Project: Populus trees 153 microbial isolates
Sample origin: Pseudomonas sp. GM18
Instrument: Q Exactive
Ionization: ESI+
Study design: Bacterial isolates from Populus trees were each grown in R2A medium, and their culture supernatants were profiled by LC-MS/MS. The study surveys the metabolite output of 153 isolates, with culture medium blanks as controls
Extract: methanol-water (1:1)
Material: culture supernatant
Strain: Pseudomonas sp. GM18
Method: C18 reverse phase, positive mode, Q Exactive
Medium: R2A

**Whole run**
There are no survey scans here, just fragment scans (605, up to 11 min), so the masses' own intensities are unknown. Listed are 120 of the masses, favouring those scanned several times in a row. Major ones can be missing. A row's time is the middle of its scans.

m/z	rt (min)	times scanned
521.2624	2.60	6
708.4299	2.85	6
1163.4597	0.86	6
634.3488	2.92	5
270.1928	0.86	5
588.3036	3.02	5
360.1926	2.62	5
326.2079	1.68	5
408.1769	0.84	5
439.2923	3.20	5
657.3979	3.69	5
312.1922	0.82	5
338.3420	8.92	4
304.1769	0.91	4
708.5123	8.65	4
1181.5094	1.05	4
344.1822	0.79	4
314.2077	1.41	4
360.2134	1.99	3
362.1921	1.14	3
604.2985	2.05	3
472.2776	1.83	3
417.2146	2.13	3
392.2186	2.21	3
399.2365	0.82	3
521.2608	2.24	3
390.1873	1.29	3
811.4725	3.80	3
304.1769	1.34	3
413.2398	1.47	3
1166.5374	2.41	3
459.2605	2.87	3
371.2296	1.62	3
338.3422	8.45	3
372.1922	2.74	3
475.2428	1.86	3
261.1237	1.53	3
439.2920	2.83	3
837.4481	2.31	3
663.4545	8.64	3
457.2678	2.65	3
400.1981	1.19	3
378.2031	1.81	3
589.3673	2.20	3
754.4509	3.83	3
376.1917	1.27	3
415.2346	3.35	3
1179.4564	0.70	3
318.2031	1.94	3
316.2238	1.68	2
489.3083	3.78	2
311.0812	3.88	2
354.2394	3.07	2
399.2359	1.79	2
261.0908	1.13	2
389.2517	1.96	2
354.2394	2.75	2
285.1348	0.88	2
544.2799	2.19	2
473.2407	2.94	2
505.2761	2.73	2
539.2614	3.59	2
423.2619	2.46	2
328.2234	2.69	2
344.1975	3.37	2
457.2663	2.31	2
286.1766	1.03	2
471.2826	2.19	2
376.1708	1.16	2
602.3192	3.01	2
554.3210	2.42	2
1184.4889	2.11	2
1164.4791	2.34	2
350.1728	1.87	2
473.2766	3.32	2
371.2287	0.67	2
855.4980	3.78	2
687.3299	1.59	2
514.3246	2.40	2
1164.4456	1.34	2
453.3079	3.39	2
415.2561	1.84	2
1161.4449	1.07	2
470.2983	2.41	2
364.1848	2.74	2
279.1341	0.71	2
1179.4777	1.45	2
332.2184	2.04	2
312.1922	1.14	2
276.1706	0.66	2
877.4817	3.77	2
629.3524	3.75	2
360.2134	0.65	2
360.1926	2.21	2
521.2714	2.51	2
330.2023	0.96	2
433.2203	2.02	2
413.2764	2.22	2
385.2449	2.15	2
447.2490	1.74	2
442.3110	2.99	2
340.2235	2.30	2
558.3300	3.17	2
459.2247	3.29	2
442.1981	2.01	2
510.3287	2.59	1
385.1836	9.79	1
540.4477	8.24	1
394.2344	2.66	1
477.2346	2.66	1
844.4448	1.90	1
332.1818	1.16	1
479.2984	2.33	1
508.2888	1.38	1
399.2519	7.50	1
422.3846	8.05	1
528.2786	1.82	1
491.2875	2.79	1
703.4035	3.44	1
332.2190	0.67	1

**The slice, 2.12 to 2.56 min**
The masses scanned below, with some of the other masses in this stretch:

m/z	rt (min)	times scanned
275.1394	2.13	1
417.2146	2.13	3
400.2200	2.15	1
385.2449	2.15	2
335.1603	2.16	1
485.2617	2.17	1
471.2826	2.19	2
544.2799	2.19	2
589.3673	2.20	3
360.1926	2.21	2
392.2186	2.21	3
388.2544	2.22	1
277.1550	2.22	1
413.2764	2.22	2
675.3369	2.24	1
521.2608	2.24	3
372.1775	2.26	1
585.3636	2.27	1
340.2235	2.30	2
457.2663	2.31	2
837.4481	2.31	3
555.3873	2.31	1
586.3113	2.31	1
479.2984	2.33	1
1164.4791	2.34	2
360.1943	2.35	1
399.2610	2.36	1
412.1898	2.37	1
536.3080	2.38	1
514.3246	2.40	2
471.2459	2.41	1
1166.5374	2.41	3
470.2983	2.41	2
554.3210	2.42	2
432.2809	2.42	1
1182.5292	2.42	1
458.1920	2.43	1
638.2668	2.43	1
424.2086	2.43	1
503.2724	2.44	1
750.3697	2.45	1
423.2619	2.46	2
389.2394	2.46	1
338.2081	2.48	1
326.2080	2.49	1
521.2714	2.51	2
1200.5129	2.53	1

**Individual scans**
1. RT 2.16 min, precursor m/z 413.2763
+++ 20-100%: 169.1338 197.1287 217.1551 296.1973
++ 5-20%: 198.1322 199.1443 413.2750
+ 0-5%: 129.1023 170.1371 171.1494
C20H37N4O5+; most likely C20H36N4O5 as [M+H]+. No structure assigned. Confidence 1.00. Class: Polypeptides.
Possible structures for C20H36N4O5 [M+H]+ (probability): CC(C)C(NC(=O)C(NC(=O)C(NC(=O)C1CCCN1)C(C)C)C(C)C)C(=O)O (in silico): 0.19; not listed: 0.81
Peaks: m/z 413.2750 C20H37N4O5+ (precursor); m/z 296.1973 C15H26N3O3+; m/z 217.1551 C10H21N2O3+; m/z 199.1443 C10H19N2O2+; m/z 197.1287 C10H17N2O2+; m/z 171.1494 C9H19N2O+; m/z 169.1338 C9H17N2O+

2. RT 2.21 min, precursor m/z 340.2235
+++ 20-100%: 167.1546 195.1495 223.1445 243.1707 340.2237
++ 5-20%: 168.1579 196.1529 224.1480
Ion formula probably C17H30N3O4+. Confidence 0.78.
Peaks: m/z 340.2237 C17H30N3O4+ (precursor); m/z 243.1707 C12H23N2O3+; m/z 223.1445 C12H19N2O2+; m/z 195.1495 C11H19N2O+; m/z 167.1546 C10H19N2+

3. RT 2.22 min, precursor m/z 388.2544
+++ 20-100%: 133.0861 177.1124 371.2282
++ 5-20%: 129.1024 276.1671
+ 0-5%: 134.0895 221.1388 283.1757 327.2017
Best structure, with high confidence: Octaethylene glycol, OCCOCCOCCOCCOCCOCCOCCOCCO (C16H34O9, [M+NH4]+). Confidence 0.90.
Possible structures for C16H34O9 [M+NH4]+ (probability): Octaethylene glycol, OCCOCCOCCOCCOCCOCCOCCOCCO: 0.90; not listed: 0.10
Peaks: m/z 371.2282 C16H35O9+; m/z 327.2017 C14H31O8+; m/z 283.1757 C12H27O7+; m/z 177.1124 C8H17O4+; m/z 133.0861 C6H13O3+

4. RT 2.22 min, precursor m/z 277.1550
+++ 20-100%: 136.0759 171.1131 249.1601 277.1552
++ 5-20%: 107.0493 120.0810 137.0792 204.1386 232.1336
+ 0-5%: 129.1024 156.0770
The ion is C15H21N2O3+. Confidence 1.00.
Peaks: m/z 277.1552 C15H21N2O3+ (precursor); m/z 249.1601 C14H21N2O2+; m/z 232.1336 C14H18NO2+; m/z 204.1386 C13H18NO+; m/z 171.1131 C8H15N2O2+; m/z 136.0759 C8H10NO+; m/z 120.0810 C8H10N+; m/z 107.0493 C7H7O+

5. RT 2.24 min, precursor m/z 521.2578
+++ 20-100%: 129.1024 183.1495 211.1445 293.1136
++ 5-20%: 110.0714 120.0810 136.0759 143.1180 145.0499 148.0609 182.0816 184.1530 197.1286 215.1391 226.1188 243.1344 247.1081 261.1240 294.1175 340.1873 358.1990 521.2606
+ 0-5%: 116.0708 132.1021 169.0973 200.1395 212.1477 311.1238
C25H37N4O8+; most likely C25H36N4O8 as [M+H]+. No structure assigned. Confidence 0.98.
Peaks: m/z 521.2606 C25H37N4O8+ (precursor); m/z 340.1873 C16H26N3O5+; m/z 311.1238 C14H19N2O6+; m/z 293.1136 C14H17N2O5+; m/z 261.1240 C14H17N2O3+; m/z 247.1081 C13H15N2O3+; m/z 243.1344 C11H19N2O4+; m/z 226.1188 C10H16N3O3+; m/z 215.1391 C10H19N2O3+; m/z 211.1445 C11H19N2O2+; m/z 200.1395 C9H18N3O2+; m/z 197.1286 C10H17N2O2+; m/z 183.1495 C10H19N2O+; m/z 182.0816 C9H12NO3+; m/z 169.0973 C8H13N2O2+; m/z 148.0609 C5H10NO4+; m/z 145.0499 C6H9O4+; m/z 143.1180 C7H15N2O+; m/z 136.0759 C8H10NO+; m/z 132.1021 C6H14NO2+; m/z 120.0810 C8H10N+; m/z 116.0708 C5H10NO2+; m/z 110.0714 C5H8N3+

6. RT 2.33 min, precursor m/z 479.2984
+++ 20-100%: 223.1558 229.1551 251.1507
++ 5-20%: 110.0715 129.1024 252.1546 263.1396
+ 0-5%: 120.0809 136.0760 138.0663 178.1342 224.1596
The ion is C23H39N6O5+. Confidence 0.94. Class: Polypeptides.
Peaks: m/z 263.1396 C14H19N2O3+; m/z 251.1507 C12H19N4O2+; m/z 229.1551 C11H21N2O3+; m/z 223.1558 C11H19N4O+; m/z 178.1342 C10H16N3+; m/z 138.0663 C6H8N3O+; m/z 136.0760 C8H10NO+; m/z 110.0715 C5H8N3+

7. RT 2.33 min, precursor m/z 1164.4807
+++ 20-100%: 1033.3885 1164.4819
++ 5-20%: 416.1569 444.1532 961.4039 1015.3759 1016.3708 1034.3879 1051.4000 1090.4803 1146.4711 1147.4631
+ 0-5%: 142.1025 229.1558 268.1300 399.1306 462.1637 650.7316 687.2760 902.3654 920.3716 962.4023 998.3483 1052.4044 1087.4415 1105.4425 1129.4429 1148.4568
Precursor loses H2O to 1146.4711, C2H2O3 to 1090.4803, C8H13NO5 to 961.4039.

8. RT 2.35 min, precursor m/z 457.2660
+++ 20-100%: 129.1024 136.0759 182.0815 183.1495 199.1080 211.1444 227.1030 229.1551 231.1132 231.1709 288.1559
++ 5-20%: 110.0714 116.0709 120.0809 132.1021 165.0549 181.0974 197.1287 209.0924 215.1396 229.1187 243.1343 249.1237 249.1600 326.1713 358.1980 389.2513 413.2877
C21H37N4O7+; most likely C21H36N4O7 as [M+H]+. No structure assigned. Confidence 0.96.
Peaks: m/z 358.1980 C16H28N3O6+; m/z 326.1713 C15H24N3O5+; m/z 288.1559 C12H22N3O5+; m/z 249.1600 C14H21N2O2+; m/z 249.1237 C13H17N2O3+; m/z 243.1343 C11H19N2O4+; m/z 231.1709 C11H23N2O3+; m/z 231.1132 C13H15N2O2+; m/z 229.1551 C11H21N2O3+; m/z 229.1187 C10H17N2O4+; m/z 227.1030 C10H15N2O4+; m/z 215.1396 C10H19N2O3+; m/z 211.1444 C11H19N2O2+; m/z 209.0924 C10H13N2O3+; m/z 199.1080 C9H15N2O3+; m/z 197.1287 C10H17N2O2+; m/z 183.1495 C10H19N2O+; m/z 182.0815 C9H12NO3+; m/z 181.0974 C9H13N2O2+; m/z 165.0549 C9H9O3+; m/z 136.0759 C8H10NO+; m/z 132.1021 C6H14NO2+; m/z 120.0809 C8H10N+; m/z 116.0709 C5H10NO2+; m/z 110.0714 C5H8N3+

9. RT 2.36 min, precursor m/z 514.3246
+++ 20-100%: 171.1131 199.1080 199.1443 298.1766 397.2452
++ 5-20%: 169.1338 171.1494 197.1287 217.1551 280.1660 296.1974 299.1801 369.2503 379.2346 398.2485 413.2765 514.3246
C24H44N5O7+; most likely C24H43N5O7 as [M+H]+. No structure assigned. Confidence 1.00.
Possible structures for C24H43N5O7 [M+H]+ (probability): CC(C)C(NC(=O)C(NC(=O)C(NC(=O)C1CCCN1C(=O)C(N)C(C)O)C(C)C)C(C)C)C(=O)O (in silico): 0.11; not listed: 0.89
Peaks: m/z 514.3246 C24H44N5O7+ (precursor); m/z 413.2765 C20H37N4O5+; m/z 397.2452 C19H33N4O5+; m/z 379.2346 C19H31N4O4+; m/z 369.2503 C18H33N4O4+; m/z 298.1766 C14H24N3O4+; m/z 296.1974 C15H26N3O3+; m/z 280.1660 C14H22N3O3+; m/z 217.1551 C10H21N2O3+; m/z 199.1443 C10H19N2O2+; m/z 199.1080 C9H15N2O3+; m/z 197.1287 C10H17N2O2+; m/z 171.1494 C9H19N2O+; m/z 171.1131 C8H15N2O2+; m/z 169.1338 C9H17N2O+

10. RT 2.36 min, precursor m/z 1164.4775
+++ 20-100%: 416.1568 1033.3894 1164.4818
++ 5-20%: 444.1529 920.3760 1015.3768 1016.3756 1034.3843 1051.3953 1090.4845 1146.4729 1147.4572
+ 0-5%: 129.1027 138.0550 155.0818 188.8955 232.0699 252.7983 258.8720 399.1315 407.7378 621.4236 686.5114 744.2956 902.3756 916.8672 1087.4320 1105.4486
Fragments with one fitting formula: 155.0818 C7H11N2O2+, 138.0550 C7H8NO2+.

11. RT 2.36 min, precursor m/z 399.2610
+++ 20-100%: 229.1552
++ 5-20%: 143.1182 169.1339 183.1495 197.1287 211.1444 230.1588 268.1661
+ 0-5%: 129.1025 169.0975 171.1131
The ion is C19H35N4O5+. May be an in-source fragment. Confidence 0.99.
Peaks: m/z 268.1661 C13H22N3O3+; m/z 229.1552 C11H21N2O3+; m/z 211.1444 C11H19N2O2+; m/z 197.1287 C10H17N2O2+; m/z 183.1495 C10H19N2O+; m/z 171.1131 C8H15N2O2+; m/z 169.1339 C9H17N2O+; m/z 143.1182 C7H15N2O+

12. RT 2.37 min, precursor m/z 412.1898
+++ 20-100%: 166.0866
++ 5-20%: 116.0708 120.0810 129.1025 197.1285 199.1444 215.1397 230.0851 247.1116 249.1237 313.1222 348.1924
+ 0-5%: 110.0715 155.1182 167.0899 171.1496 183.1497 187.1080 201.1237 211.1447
C19H30N3O5S+; most likely C19H29N3O5S as [M+H]+. No structure assigned. Confidence 0.98. Class: Polypeptides.
Possible structures for C19H29N3O5S [M+H]+ (probability): CC(C)C(N)C(=O)NC(CCS(C)=O)C(=O)NC(Cc1ccccc1)C(=O)O (in silico): 0.10; not listed: 0.90
Peaks: m/z 348.1924 C18H26N3O4+; m/z 313.1222 C14H21N2O4S+; m/z 249.1237 C13H17N2O3+; m/z 230.0851 C10H16NO3S+; m/z 215.1397 C10H19N2O3+; m/z 199.1444 C10H19N2O2+; m/z 197.1285 C10H17N2O2+; m/z 166.0866 C9H12NO2+; m/z 155.1182 C8H15N2O+; m/z 120.0810 C8H10N+; m/z 116.0708 C5H10NO2+

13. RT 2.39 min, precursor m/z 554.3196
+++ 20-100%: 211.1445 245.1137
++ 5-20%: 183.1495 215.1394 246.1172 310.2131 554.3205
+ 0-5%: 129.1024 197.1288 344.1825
C26H44N5O8+; most likely C26H43N5O8 as [M+H]+. No structure assigned. Confidence 0.97.
Possible structures for C26H43N5O8 [M+H]+ (probability): CC(C)CC(N)C(=O)N1CCCC1C(=O)NC(C(=O)N1CCCC1C(=O)NC(CCC(=O)O)C(=O)O)C(C)C (in silico): 0.09; CCC(C)C(N)C(=O)N1CCCC1C(=O)NC(C(=O)N1CCCC1C(=O)NC(CCC(=O)O)C(=O)O)C(C)C (in silico): 0.03; not listed: 0.88
Peaks: m/z 554.3205 C26H44N5O8+ (precursor); m/z 344.1825 C15H26N3O6+; m/z 310.2131 C16H28N3O3+; m/z 245.1137 C10H17N2O5+; m/z 215.1394 C10H19N2O3+; m/z 211.1445 C11H19N2O2+; m/z 197.1288 C10H17N2O2+; m/z 183.1495 C10H19N2O+

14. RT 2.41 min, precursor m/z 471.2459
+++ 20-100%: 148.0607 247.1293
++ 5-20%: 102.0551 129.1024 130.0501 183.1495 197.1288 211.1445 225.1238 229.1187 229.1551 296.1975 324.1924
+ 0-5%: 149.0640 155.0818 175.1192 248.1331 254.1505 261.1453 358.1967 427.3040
C21H35N4O8+; most likely C21H34N4O8 as [M+H]+. No structure assigned. Confidence 0.97.
Peaks: m/z 358.1967 C16H28N3O6+; m/z 324.1924 C16H26N3O4+; m/z 296.1975 C15H26N3O3+; m/z 261.1453 C11H21N2O5+; m/z 247.1293 C10H19N2O5+; m/z 229.1551 C11H21N2O3+; m/z 229.1187 C10H17N2O4+; m/z 225.1238 C11H17N2O3+; m/z 211.1445 C11H19N2O2+; m/z 197.1288 C10H17N2O2+; m/z 183.1495 C10H19N2O+; m/z 148.0607 C5H10NO4+; m/z 130.0501 C5H8NO3+; m/z 102.0551 C4H8NO2+

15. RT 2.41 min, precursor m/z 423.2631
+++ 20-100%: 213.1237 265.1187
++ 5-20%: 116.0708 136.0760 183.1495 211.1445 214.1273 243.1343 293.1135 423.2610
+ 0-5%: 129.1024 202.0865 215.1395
Fragments with one fitting formula: 136.0760 C8H10NO+, 116.0708 C5H10NO2+.

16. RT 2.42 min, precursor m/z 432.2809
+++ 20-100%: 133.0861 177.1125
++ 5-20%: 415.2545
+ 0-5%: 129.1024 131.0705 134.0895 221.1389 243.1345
Best structure, with high confidence: Nonaethylene glycol, OCCOCCOCCOCCOCCOCCOCCOCCOCCO (C18H38O10, [M+NH4]+). Confidence 0.91. Class: Organooxygen compounds.
Possible structures for C18H38O10 [M+NH4]+ (probability): Nonaethylene glycol, OCCOCCOCCOCCOCCOCCOCCOCCOCCO: 0.91; not listed: 0.09
Peaks: m/z 415.2545 C18H39O10+; m/z 221.1389 C10H21O5+; m/z 177.1125 C8H17O4+; m/z 133.0861 C6H13O3+; m/z 131.0705 C6H11O3+

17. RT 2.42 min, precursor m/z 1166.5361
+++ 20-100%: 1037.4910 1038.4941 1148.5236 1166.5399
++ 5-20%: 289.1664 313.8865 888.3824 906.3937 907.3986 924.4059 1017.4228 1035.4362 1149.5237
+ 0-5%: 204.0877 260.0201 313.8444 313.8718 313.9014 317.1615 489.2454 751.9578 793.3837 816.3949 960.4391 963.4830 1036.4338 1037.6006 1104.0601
Precursor loses H2O to 1148.5236, C5H7NO3 to 1037.4910.

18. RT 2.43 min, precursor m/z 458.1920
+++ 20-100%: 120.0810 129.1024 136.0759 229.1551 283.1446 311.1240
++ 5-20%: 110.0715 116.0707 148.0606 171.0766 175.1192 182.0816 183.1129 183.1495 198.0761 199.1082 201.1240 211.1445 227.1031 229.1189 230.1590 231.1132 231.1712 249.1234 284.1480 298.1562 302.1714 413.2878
C23H28N3O7+; most likely C23H27N3O7 as [M+H]+. No structure assigned. Confidence 1.00.
Possible structures for C23H27N3O7 [M+H]+ (probability): Phe-Tyr-Glu, NC(Cc1ccccc1)C(=O)NC(Cc1ccc(O)cc1)C(=O)NC(CCC(=O)O)C(=O)O: 0.44; Tyr-Phe-Glu, NC(Cc1ccc(O)cc1)C(=O)NC(Cc1ccccc1)C(=O)NC(CCC(=O)O)C(=O)O: 0.05; not listed: 0.51
Peaks: m/z 311.1240 C14H19N2O6+; m/z 298.1562 C17H20N3O2+; m/z 283.1446 C17H19N2O2+; m/z 249.1234 C13H17N2O3+; m/z 231.1132 C13H15N2O2+; m/z 229.1551 C11H21N2O3+; m/z 229.1189 C10H17N2O4+; m/z 227.1031 C10H15N2O4+; m/z 211.1445 C11H19N2O2+; m/z 201.1240 C9H17N2O3+; m/z 199.1082 C9H15N2O3+; m/z 198.0761 C9H12NO4+; m/z 183.1495 C10H19N2O+; m/z 183.1129 C9H15N2O2+; m/z 182.0816 C9H12NO3+; m/z 171.0766 C7H11N2O3+; m/z 148.0606 C5H10NO4+; m/z 136.0759 C8H10NO+; m/z 120.0810 C8H10N+; m/z 116.0707 C5H10NO2+; m/z 110.0715 C5H8N3+

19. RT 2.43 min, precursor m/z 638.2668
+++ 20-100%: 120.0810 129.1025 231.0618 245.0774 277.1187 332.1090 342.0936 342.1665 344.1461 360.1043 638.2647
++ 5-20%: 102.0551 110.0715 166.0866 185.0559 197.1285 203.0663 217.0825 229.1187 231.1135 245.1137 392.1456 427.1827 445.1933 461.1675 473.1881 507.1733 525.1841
C28H40N5O12+; most likely C28H39N5O12 as [M+H]+. No structure assigned. Confidence 0.98.
Peaks: m/z 638.2647 C28H40N5O12+ (precursor); m/z 525.1841 C22H29N4O11+; m/z 507.1733 C22H27N4O10+; m/z 473.1881 C19H29N4O10+; m/z 445.1933 C18H29N4O9+; m/z 392.1456 C18H22N3O7+; m/z 360.1043 C13H18N3O9+; m/z 344.1461 C14H22N3O7+; m/z 342.1665 C15H24N3O6+; m/z 342.0936 C13H16N3O8+; m/z 332.1090 C12H18N3O8+; m/z 277.1187 C14H17N2O4+; m/z 245.1137 C10H17N2O5+; m/z 245.0774 C9H13N2O6+; m/z 231.1135 C13H15N2O2+; m/z 231.0618 C8H11N2O6+; m/z 229.1187 C10H17N2O4+; m/z 217.0825 C8H13N2O5+; m/z 203.0663 C7H11N2O5+; m/z 197.1285 C10H17N2O2+; m/z 185.0559 C7H9N2O4+; m/z 166.0866 C9H12NO2+; m/z 120.0810 C8H10N+; m/z 110.0715 C5H8N3+; m/z 102.0551 C4H8NO2+

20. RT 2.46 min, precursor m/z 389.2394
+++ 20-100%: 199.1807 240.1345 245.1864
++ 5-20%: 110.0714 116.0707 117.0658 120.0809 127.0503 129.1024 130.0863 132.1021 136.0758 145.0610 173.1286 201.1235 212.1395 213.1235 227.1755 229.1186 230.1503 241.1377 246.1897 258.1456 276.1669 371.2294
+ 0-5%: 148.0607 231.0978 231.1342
C17H33N4O6+; most likely C17H32N4O6 as [M+H]+. No structure assigned. Confidence 0.98.
Peaks: m/z 371.2294 C17H31N4O5+; m/z 258.1456 C11H20N3O4+; m/z 245.1864 C12H25N2O3+; m/z 240.1345 C11H18N3O3+; m/z 231.1342 C10H19N2O4+; m/z 231.0978 C9H15N2O5+; m/z 230.1503 C10H20N3O3+; m/z 229.1186 C10H17N2O4+; m/z 227.1755 C12H23N2O2+; m/z 213.1235 C10H17N2O3+; m/z 212.1395 C10H18N3O2+; m/z 201.1235 C9H17N2O3+; m/z 199.1807 C11H23N2O+; m/z 173.1286 C8H17N2O2+; m/z 148.0607 C5H10NO4+; m/z 145.0610 C5H9N2O3+; m/z 136.0758 C8H10NO+; m/z 132.1021 C6H14NO2+; m/z 130.0863 C6H12NO2+; m/z 127.0503 C5H7N2O2+; m/z 120.0809 C8H10N+; m/z 117.0658 C4H9N2O2+; m/z 116.0707 C5H10NO2+; m/z 110.0714 C5H8N3+

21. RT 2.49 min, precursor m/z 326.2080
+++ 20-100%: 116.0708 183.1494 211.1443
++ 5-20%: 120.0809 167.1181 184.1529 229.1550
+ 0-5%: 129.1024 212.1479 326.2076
C16H28N3O4+; most likely C16H27N3O4 as [M+H]+. No structure assigned. Confidence 0.98.
Possible structures for C16H27N3O4 [M+H]+ (probability): Pro-Ile-Pro, CCC(C)C(NC(=O)C1CCCN1)C(=O)N1CCCC1C(=O)O: 0.47; Pro-Leu-Pro, CC(C)CC(NC(=O)C1CCCN1)C(=O)N1CCCC1C(=O)O: 0.14; not listed: 0.39
Peaks: m/z 326.2076 C16H28N3O4+ (precursor); m/z 229.1550 C11H21N2O3+; m/z 211.1443 C11H19N2O2+; m/z 183.1494 C10H19N2O+; m/z 167.1181 C9H15N2O+; m/z 120.0809 C8H10N+; m/z 116.0708 C5H10NO2+

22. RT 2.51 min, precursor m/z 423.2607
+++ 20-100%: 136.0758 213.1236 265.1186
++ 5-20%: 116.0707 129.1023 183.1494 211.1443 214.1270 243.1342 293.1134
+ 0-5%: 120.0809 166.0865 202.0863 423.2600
C21H35N4O5+; most likely C21H34N4O5 as [M+H]+. No structure assigned. Confidence 0.98.
Peaks: m/z 423.2600 C21H35N4O5+ (precursor); m/z 293.1134 C14H17N2O5+; m/z 265.1186 C13H17N2O4+; m/z 243.1342 C11H19N2O4+; m/z 213.1236 C10H17N2O3+; m/z 211.1443 C11H19N2O2+; m/z 202.0863 C12H12NO2+; m/z 183.1494 C10H19N2O+; m/z 166.0865 C9H12NO2+; m/z 136.0758 C8H10NO+; m/z 116.0707 C5H10NO2+

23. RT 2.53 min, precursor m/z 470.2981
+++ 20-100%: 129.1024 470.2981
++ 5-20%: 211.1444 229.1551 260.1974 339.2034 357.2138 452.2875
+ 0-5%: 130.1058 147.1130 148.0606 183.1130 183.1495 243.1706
The ion is C22H40N5O6+. Confidence 0.91.
Peaks: m/z 470.2981 C22H40N5O6+ (precursor); m/z 452.2875 C22H38N5O5+; m/z 357.2138 C16H29N4O5+; m/z 339.2034 C16H27N4O4+; m/z 260.1974 C12H26N3O3+; m/z 229.1551 C11H21N2O3+; m/z 211.1444 C11H19N2O2+

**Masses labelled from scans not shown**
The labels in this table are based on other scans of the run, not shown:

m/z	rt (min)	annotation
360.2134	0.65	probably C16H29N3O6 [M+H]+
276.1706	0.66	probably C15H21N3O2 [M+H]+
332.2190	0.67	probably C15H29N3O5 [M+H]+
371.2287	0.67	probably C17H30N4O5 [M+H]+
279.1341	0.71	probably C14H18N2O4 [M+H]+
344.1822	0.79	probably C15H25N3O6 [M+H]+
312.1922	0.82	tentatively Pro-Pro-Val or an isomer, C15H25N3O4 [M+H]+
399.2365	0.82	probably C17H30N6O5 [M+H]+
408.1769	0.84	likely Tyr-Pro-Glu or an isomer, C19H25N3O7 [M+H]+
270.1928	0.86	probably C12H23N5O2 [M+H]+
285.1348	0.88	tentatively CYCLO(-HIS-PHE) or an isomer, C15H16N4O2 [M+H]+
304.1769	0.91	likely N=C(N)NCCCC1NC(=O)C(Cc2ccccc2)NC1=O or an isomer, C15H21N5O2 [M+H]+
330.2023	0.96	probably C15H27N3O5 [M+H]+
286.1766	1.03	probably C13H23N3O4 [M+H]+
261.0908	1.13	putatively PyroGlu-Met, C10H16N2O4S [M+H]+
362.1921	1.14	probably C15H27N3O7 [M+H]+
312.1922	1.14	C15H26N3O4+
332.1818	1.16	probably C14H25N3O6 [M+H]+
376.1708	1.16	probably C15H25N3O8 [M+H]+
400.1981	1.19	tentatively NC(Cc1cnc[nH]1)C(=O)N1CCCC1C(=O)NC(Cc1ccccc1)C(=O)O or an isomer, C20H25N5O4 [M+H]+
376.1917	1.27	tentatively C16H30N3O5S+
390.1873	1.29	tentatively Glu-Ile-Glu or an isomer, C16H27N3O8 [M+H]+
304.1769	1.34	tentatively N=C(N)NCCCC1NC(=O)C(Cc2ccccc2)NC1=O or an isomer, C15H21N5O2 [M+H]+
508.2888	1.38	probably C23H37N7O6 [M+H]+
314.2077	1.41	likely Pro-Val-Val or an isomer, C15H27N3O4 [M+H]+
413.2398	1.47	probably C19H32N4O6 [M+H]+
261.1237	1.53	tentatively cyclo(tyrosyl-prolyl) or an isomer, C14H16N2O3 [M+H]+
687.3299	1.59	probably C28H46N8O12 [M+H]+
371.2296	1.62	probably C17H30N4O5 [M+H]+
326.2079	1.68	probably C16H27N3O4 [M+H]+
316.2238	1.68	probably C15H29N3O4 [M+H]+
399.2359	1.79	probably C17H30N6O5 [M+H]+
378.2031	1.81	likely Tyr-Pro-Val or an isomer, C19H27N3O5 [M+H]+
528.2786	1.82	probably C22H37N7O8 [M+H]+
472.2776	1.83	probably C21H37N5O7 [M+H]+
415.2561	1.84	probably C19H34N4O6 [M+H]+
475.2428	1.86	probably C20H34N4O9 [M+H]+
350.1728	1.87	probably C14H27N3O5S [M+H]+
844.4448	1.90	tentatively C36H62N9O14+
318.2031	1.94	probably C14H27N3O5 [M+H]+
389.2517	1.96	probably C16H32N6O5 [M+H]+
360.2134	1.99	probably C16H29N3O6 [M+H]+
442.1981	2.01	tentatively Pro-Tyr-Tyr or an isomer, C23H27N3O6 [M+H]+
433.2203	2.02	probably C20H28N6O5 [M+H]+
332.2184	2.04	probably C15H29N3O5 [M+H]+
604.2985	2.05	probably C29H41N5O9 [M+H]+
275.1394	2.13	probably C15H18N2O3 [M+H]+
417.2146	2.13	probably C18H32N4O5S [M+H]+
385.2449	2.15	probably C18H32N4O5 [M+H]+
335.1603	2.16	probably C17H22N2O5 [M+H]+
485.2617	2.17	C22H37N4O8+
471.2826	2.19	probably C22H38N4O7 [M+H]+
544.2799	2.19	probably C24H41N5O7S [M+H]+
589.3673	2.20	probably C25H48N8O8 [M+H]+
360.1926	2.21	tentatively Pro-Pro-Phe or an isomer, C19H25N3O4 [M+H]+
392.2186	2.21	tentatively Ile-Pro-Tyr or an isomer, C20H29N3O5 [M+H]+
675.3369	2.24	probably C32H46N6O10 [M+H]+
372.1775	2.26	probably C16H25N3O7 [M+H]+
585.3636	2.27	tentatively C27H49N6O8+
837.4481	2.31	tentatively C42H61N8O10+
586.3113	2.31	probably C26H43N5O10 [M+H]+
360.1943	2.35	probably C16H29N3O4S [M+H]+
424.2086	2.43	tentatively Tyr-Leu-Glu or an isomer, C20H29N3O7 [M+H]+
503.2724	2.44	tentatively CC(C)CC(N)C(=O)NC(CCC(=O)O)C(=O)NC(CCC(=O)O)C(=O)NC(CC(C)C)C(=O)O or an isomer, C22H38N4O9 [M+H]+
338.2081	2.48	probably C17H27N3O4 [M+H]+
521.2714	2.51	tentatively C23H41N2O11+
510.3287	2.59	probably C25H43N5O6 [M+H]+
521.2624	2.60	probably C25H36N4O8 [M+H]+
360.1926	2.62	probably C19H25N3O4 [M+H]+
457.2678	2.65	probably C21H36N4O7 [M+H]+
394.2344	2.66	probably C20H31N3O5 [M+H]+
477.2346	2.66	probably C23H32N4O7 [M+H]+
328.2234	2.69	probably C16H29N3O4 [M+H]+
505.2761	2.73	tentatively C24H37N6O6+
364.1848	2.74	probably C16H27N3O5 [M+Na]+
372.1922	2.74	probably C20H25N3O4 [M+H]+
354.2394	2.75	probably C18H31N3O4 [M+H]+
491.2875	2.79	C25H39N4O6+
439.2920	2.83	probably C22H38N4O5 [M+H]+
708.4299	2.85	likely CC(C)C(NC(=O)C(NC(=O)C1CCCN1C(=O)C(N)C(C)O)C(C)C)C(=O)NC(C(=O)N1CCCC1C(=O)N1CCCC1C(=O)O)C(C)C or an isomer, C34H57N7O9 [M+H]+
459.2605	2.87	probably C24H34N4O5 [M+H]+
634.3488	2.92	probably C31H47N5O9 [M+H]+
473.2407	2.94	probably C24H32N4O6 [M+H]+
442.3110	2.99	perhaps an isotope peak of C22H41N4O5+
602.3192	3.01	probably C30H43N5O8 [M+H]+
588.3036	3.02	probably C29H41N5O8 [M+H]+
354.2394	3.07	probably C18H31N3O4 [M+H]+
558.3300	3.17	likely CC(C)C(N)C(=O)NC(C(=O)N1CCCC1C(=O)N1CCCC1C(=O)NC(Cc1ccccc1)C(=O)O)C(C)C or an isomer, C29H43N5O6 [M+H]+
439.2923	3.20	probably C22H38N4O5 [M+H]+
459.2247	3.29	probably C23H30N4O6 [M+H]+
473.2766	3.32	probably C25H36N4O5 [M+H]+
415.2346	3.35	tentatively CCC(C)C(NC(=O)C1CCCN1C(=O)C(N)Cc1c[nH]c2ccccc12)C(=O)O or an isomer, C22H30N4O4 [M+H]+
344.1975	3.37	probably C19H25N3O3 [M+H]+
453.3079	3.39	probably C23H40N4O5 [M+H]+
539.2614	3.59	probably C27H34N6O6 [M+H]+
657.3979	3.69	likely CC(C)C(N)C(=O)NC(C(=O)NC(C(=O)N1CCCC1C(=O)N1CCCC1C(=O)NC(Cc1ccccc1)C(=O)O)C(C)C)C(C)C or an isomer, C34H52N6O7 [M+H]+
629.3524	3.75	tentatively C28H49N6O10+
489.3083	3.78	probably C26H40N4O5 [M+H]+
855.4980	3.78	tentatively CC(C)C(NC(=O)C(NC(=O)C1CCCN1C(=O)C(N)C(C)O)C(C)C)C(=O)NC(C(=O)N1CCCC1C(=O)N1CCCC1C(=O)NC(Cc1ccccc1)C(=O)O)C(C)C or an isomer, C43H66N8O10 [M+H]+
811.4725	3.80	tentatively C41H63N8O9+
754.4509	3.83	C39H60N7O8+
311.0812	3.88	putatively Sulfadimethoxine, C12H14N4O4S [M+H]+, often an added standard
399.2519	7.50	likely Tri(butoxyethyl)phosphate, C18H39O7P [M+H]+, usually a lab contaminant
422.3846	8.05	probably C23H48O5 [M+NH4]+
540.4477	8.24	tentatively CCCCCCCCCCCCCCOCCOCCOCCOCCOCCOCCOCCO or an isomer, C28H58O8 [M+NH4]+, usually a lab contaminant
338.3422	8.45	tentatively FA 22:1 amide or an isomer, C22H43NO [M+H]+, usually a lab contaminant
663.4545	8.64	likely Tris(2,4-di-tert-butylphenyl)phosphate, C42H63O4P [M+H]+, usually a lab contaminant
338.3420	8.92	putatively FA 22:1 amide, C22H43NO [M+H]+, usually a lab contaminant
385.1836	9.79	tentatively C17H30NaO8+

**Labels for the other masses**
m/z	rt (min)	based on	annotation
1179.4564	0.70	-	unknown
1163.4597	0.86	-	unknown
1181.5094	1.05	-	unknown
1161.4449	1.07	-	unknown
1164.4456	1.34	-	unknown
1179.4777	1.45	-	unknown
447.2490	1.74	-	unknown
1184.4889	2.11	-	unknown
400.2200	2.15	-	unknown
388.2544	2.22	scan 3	Octaethylene glycol, C16H34O9 [M+NH4]+, usually a lab contaminant
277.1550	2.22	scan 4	C15H21N2O3+
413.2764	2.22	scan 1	probably C20H36N4O5 [M+H]+
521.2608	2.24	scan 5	probably C25H36N4O8 [M+H]+
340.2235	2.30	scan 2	tentatively C17H30N3O4+
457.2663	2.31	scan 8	probably C21H36N4O7 [M+H]+
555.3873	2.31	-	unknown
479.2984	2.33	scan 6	C23H39N6O5+
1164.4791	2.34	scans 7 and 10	unknown
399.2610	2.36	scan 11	C19H35N4O5+
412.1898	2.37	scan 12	probably C19H29N3O5S [M+H]+
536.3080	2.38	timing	probably [M+Na]+ of the molecule that gives 514.3246 (C24H43N5O7)
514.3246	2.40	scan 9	probably C24H43N5O7 [M+H]+
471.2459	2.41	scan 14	probably C21H34N4O8 [M+H]+
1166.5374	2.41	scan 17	unknown
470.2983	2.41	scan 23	C22H40N5O6+
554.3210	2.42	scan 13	probably C26H43N5O8 [M+H]+
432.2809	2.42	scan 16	Nonaethylene glycol, C18H38O10 [M+NH4]+, usually a lab contaminant
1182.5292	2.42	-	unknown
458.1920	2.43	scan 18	probably C23H27N3O7 [M+H]+
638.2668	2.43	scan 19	probably C28H39N5O12 [M+H]+
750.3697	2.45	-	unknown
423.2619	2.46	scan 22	probably C21H34N4O5 [M+H]+
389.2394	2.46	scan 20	probably C17H32N4O6 [M+H]+
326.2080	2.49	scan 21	probably C16H27N3O4 [M+H]+
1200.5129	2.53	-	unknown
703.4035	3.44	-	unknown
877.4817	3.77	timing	probably [M+Na]+ of the molecule that gives 855.4980 (C43H66N8O10)
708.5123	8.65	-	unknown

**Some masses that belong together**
- At 2.40 min, 2 masses probably come from one molecule, C24H43N5O7: 514.3246 [M+H]+ and 536.3080 [M+Na]+.
- At 3.78 min, 2 masses probably come from one molecule, tentatively CC(C)C(NC(=O)C(NC(=O)C1CCCN1C(=O)C(N)C(C)O)C(C)C)C(=O)NC(C(=O)N1CCCC1C(=O)N1CCCC1C(=O)NC(Cc1ccccc1)C(=O)O)C(C)C or an isomer (C43H66N8O10): 855.4980 [M+H]+ and 877.4817 [M+Na]+.